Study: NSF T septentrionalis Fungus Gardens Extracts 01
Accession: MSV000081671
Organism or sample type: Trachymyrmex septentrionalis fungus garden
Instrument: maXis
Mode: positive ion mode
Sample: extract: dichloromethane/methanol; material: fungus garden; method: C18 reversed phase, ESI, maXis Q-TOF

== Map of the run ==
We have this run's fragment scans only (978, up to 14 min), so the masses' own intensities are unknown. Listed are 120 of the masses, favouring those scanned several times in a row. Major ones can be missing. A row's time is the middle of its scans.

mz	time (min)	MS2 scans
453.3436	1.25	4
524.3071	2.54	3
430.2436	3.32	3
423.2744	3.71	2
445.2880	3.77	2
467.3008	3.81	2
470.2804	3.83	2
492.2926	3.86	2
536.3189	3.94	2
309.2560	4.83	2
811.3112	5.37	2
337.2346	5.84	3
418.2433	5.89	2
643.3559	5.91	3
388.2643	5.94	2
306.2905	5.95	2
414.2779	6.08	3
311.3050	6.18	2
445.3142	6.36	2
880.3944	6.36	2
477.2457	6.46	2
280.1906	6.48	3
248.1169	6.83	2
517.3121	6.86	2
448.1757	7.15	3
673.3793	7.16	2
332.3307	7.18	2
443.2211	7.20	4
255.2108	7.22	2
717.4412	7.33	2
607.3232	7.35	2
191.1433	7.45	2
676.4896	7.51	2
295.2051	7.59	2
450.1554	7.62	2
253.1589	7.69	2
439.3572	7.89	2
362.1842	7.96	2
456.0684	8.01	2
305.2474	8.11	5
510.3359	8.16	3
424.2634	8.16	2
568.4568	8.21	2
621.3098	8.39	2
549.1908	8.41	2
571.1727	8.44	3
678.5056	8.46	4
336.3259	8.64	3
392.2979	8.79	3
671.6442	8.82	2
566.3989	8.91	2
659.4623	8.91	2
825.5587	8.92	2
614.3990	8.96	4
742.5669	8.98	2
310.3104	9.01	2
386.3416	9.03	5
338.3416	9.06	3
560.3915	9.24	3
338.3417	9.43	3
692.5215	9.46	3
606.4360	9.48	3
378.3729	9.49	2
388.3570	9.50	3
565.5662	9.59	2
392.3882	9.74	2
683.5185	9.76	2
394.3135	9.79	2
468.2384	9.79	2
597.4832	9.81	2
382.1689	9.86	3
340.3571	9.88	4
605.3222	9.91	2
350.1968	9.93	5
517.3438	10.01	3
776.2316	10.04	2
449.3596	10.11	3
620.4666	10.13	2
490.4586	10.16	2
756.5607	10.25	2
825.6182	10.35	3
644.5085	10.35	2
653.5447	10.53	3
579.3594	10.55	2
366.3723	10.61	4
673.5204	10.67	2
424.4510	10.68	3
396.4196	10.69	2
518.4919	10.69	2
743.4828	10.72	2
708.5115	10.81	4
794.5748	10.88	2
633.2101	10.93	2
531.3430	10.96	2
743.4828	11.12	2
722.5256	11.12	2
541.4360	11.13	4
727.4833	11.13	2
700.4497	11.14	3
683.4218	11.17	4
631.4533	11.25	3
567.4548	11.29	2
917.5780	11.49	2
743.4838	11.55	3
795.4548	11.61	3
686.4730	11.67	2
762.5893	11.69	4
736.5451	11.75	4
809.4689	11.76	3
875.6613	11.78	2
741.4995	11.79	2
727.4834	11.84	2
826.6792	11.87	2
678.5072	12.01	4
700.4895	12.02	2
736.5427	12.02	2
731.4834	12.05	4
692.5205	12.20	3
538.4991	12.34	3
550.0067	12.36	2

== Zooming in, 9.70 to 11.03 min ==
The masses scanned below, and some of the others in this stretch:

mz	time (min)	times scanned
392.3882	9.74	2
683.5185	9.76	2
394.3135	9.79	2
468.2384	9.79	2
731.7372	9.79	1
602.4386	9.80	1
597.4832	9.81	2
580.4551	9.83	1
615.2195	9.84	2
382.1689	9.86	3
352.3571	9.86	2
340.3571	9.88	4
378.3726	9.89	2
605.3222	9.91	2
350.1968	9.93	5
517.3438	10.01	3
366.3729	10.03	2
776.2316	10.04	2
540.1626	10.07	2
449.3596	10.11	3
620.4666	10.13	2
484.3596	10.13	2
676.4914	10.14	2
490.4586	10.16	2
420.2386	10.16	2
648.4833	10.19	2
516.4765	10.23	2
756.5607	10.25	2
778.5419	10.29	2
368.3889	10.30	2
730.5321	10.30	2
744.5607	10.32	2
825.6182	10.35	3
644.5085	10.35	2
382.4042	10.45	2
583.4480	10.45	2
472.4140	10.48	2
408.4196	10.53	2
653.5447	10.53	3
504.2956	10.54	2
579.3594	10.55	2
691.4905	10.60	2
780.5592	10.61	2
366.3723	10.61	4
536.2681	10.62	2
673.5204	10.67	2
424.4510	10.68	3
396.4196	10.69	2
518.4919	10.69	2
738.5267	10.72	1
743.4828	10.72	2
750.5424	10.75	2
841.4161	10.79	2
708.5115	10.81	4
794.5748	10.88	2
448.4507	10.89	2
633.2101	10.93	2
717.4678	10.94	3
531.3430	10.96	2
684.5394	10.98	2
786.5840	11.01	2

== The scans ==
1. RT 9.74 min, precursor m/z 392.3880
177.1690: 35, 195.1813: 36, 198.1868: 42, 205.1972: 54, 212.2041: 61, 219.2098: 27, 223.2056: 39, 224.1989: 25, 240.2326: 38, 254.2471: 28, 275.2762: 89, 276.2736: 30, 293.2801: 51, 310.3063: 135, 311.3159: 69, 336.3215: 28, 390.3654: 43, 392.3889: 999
The ion is C26H50NO+. This scan alone may not settle the call.

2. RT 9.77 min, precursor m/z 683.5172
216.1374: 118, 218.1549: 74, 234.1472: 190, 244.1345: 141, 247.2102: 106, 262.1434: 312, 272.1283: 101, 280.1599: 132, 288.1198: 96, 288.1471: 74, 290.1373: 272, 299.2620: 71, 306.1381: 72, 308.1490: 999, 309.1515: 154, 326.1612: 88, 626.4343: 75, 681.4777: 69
Best ion formula, uncertain: C38H71N2O8+. This ion alone may not settle the call. (p = 0.59).
Annotated peaks:
  216.1374 = C14H18NO+
  262.1434 = C15H20NO3+
  272.1283 = C16H18NO3+
  290.1373 = C16H20NO4+
  308.1490 = C16H22NO5+

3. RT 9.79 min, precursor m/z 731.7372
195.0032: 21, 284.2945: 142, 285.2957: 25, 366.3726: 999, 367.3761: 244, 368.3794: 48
Best ion formula, uncertain: C48H95N2O2+. (p = 0.78).
Annotated peaks:
  284.2945 = C18H38NO+
  366.3726 = C24H48NO+

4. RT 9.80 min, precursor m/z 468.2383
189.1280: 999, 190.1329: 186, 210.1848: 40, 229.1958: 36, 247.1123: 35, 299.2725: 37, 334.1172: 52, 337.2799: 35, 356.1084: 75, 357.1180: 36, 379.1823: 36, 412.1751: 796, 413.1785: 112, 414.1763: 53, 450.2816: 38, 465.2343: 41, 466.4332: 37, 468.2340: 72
Best ion formula, uncertain: C27H34NO6+. This scan alone may not settle the call. (p = 0.77).
Annotated peaks:
  189.1280 = C13H17O+
  210.1848 = C13H24NO+
  412.1751 = C23H26NO6+ loss of C4H8
  468.2340 = precursor

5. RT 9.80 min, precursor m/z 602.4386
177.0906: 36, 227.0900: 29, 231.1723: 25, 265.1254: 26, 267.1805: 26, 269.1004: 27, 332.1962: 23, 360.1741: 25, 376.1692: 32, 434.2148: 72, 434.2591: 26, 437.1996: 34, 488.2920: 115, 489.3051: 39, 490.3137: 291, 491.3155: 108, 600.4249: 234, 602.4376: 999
Best ion formula, uncertain: C34H61NNaO6+. This scan alone may not settle the call.

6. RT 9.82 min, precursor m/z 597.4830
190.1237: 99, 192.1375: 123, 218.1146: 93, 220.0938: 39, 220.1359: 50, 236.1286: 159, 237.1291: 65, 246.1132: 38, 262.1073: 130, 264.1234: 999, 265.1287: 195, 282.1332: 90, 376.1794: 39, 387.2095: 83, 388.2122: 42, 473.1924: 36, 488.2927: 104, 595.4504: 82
Best ion formula, uncertain: C34H65N2O6+. This ion alone may not settle the call. (p = 0.68).
Annotated peaks:
  192.1375 = C12H18NO+
  236.1286 = C13H18NO3+
  262.1073 = C14H16NO4+
  264.1234 = C14H18NO4+
  282.1332 = C14H20NO5+

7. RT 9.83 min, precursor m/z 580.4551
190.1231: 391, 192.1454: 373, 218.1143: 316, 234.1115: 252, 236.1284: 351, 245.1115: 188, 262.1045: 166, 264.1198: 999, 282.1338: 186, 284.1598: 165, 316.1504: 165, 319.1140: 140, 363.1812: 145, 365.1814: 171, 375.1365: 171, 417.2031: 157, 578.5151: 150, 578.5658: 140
Best ion formula, uncertain: C34H62NO6+. This ion alone may not settle the call. Some main peaks are unassigned, so the spectrum may be mixed.

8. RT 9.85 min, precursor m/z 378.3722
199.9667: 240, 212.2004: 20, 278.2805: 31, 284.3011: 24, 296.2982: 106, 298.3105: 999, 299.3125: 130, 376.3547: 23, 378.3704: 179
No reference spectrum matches. Formula candidates: C25H48NO+, score 0.10.

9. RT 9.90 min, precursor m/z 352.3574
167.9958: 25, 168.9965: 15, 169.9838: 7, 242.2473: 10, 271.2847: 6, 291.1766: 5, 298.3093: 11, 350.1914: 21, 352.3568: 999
Best ion formula, uncertain: C23H46NO+. This scan alone may not settle the call.

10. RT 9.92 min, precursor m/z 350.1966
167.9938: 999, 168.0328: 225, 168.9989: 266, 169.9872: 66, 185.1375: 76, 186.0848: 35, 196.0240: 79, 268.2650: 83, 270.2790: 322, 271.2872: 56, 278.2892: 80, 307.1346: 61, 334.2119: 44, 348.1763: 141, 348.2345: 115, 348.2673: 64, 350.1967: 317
Best ion formula, uncertain: C20H32NS2+. This scan alone may not settle the call.

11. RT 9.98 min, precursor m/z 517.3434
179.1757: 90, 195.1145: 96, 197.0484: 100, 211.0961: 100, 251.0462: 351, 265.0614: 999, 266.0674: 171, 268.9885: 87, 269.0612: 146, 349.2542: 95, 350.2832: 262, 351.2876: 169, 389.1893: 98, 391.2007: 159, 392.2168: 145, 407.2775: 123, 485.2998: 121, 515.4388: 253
The ion is C31H50O4P+. This scan alone may not settle the call.

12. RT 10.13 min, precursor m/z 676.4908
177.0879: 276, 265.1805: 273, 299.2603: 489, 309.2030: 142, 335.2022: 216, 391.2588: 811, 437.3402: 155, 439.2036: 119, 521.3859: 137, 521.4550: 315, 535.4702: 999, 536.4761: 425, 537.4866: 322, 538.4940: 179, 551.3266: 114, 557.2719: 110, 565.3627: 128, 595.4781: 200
Lipid: PE 31:1 (C36H70NO8P, [M+H]+). Sum composition; the individual chains are not resolved.
Annotated peaks:
  265.1805 = C16H25O3+
  299.2603 = C21H33N+•
  391.2588 = C20H40O5P+
  437.3402 = C23H50O5P+
  521.4550 = C33H61O4+
  535.4702 = C34H63O4+
  537.4866 = C34H65O4+

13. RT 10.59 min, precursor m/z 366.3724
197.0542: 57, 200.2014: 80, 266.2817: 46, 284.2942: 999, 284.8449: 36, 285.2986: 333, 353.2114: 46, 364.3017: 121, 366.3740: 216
C24H48NO+; most likely C24H47NO as [M+H]+. No structure assigned. (p = 0.88).
Annotated peaks:
  200.2014 = C12H26NO+
  284.2942 = C18H38NO+ loss of C6H10
  366.3740 = precursor
Possible structures for C24H47NO [M+H]+ (probability):
  N-cyclohexyloctadecanamide, CCCCCCCCCCCCCCCCCC(=O)NC1CCCCC1 (29%)
  none of these (71%)

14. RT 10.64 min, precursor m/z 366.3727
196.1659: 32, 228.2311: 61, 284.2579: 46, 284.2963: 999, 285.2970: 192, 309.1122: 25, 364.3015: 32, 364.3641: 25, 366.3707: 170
The ion is C24H48NO+. This scan alone may not settle the call.

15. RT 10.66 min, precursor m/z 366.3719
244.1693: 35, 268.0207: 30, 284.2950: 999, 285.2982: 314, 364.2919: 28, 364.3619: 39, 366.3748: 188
Tentatively N-cyclohexyloctadecanamide, CCCCCCCCCCCCCCCCCC(=O)NC1CCCCC1 or a related isomer (C24H47NO, [M+H]+). (p = 0.66).
Annotated peaks:
  284.2950 = C18H38NO+ loss of C6H10
  366.3748 = precursor

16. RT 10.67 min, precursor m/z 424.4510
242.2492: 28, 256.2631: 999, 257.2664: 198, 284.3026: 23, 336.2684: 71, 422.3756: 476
Tentatively N-dodecylhexadecanamide, CCCCCCCCCCCCCCCC(=O)NCCCCCCCCCCCC or a related isomer (C28H57NO, [M+H]+). This scan alone may not settle the call. (p = 0.66).
Annotated peaks:
  256.2631 = C16H34NO+

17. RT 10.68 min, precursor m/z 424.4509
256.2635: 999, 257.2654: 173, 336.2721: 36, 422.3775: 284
C28H58NO+; most likely C28H57NO as [M+H]+. No structure assigned. (p = 0.89).
Annotated peaks:
  256.2635 = C16H34NO+
Possible structures for C28H57NO [M+H]+ (probability):
  N-dodecylhexadecanamide, CCCCCCCCCCCCCCCC(=O)NCCCCCCCCCCCC (21%)
  none of these (79%)

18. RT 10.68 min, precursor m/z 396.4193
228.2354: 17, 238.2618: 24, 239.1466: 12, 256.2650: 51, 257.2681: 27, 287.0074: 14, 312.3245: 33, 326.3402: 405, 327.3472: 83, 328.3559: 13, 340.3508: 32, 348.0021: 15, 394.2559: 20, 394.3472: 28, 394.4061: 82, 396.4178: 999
Best ion formula, uncertain: C26H54NO+. This scan alone may not settle the call. (p = 0.79).
Annotated peaks:
  312.3245 = C20H42NO+ loss of C6H12
  326.3402 = C21H44NO+ loss of C5H10
  396.4178 = precursor

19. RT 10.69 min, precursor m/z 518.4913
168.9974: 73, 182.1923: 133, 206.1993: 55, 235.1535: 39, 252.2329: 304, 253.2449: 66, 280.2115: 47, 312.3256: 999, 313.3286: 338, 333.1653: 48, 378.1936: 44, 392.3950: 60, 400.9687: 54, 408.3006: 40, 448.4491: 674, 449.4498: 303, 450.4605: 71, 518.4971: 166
Best ion formula, uncertain: C34H64NO2+. This scan alone may not settle the call. (p = 0.79).
Annotated peaks:
  252.2329 = C16H30NO+
  312.3256 = C20H42NO+
  448.4491 = C30H58NO+ loss of C4H6O
  518.4971 = precursor

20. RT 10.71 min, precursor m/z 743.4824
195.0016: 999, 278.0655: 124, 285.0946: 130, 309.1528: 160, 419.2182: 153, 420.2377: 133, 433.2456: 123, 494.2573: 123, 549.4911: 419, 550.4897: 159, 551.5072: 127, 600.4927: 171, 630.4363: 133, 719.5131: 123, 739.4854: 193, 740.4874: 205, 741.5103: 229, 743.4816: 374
Best ion formula, uncertain: C38H73NaO10P+. This scan alone may not settle the call.

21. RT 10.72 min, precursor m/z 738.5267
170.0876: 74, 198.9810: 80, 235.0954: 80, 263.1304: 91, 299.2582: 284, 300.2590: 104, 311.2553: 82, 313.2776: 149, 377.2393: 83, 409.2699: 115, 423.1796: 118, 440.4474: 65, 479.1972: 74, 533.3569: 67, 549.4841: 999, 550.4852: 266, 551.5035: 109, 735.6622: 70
Level 3: PG 32:1 | C38H73O10P | [M+NH4]+.
Annotated peaks:
  235.0954 = C13H15O4+
  299.2582 = C18H35O3+
  313.2776 = C22H35N+•
  409.2699 = C20H42O6P+
  440.4474 = C28H58NO2+
  551.5035 = C35H67O4+

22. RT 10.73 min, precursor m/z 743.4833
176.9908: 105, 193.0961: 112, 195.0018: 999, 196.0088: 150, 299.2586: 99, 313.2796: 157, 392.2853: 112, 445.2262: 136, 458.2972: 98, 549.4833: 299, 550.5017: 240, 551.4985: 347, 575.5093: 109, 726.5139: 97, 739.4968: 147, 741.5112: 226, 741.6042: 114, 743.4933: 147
Elutes with scan 21, and the two masses fit one molecule, C38H73O10P, as [M+NH4]+ there and [M+Na]+ here. That would make the ion C38H73NaO10P+.
Annotated peaks:
  195.0018 = C3H9NaO6P+
  299.2586 = C18H35O3+
  549.4833 = C33H66NaO4+
  551.4985 = C33H68NaO4+

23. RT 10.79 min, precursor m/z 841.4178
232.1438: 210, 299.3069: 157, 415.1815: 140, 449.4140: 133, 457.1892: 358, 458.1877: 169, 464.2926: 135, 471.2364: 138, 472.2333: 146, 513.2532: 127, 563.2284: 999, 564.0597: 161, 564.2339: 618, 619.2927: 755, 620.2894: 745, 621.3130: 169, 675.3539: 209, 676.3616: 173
Best ion formula, uncertain: C49H61O12+. This scan alone may not settle the call.

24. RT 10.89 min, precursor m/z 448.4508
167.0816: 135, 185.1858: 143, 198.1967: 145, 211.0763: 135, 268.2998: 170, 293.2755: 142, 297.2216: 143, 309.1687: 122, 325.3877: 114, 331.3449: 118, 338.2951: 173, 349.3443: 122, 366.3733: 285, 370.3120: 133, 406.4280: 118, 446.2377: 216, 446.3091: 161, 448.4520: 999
Best ion formula, uncertain: C30H58NO+.

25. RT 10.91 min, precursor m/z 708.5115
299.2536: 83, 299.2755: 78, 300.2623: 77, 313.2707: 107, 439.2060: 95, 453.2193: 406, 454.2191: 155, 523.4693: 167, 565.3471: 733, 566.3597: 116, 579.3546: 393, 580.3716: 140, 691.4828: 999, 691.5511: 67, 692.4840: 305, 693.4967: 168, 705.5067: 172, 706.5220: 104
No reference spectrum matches. Formula candidates: C37H71N3NaO8+, score 0.98. Top candidate: [M+Na]+ of C37H71N3O8. If C37H71N3NaO8+: fragments: 691.4828 C37H68N2NaO8+, 565.3471 C28H50N2NaO8+, 453.2193 C20H34N2NaO8+, 439.2060 C19H32N2NaO8+. Losses from the precursor: NH3 to 691.4828.

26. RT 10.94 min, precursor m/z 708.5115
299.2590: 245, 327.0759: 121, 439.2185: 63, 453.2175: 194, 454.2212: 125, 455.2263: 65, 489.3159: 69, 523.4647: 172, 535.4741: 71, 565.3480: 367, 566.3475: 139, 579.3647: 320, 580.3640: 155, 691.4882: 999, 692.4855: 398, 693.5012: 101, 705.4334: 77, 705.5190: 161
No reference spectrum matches. Formula candidates: C39H70N3O8+, score 0.20.

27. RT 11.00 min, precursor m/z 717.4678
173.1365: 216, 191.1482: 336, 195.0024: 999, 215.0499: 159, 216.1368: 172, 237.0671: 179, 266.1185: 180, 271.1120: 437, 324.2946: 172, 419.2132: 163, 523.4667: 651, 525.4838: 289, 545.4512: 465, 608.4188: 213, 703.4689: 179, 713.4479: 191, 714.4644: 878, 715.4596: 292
Best ion formula, uncertain: C36H71NaO10P+.

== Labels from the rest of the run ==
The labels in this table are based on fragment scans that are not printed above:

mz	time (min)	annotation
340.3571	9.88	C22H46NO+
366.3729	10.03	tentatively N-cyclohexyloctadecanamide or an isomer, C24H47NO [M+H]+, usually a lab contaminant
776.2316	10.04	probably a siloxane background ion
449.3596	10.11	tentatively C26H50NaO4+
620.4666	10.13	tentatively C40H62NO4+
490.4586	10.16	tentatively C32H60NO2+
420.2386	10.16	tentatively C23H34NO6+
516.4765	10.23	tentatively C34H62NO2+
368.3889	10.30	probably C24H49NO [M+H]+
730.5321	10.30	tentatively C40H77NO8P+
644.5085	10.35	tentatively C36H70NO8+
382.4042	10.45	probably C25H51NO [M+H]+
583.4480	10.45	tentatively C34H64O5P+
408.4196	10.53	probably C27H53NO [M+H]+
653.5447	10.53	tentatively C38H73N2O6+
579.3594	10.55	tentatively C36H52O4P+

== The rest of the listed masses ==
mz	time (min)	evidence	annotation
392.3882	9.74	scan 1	probably C26H50NO+
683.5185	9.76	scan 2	tentatively C38H71N2O8+
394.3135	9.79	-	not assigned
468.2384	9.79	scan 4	tentatively C27H34NO6+
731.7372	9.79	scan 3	tentatively C48H95N2O2+
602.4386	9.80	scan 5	tentatively C34H61NNaO6+
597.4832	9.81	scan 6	tentatively C34H65N2O6+
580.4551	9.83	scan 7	tentatively C34H62NO6+ (the spectrum may be mixed)
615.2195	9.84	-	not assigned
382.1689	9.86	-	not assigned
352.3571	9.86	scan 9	tentatively C23H46NO+
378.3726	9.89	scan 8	not assigned
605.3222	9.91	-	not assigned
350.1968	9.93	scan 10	tentatively C20H32NS2+
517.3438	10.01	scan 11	probably C31H50O4P+
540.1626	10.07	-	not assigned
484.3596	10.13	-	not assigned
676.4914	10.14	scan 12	PE 31:1, C36H70NO8P [M+H]+
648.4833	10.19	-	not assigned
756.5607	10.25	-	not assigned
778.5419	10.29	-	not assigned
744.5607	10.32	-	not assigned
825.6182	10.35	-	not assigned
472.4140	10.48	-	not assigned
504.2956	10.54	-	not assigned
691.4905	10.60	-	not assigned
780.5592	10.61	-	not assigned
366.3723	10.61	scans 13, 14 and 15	tentatively N-cyclohexyloctadecanamide or an isomer, C24H47NO [M+H]+, usually a lab contaminant
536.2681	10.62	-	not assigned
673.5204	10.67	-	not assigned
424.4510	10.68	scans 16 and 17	tentatively N-dodecylhexadecanamide or an isomer, C28H57NO [M+H]+, usually a lab contaminant
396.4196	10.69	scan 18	tentatively C26H54NO+
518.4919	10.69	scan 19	tentatively C34H64NO2+
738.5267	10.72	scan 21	PG 32:1 or its isomer BMP, C38H73O10P [M+NH4]+
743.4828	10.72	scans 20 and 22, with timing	probably [M+Na]+ of the molecule that gives 738.5267 (PG 32:1 or its isomer BMP)
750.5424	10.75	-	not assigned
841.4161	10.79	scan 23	tentatively C49H61O12+
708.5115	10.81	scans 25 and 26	not assigned
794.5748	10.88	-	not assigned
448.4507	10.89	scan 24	tentatively C30H58NO+
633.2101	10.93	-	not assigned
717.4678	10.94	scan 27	tentatively C36H71NaO10P+
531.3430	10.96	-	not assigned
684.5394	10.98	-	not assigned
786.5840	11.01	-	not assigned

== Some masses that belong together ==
- At 10.72 min, 2 masses probably come from one molecule, PG 32:1 or its isomer BMP (C38H73O10P): 738.5267 [M+NH4]+ and 743.4828 [M+Na]+.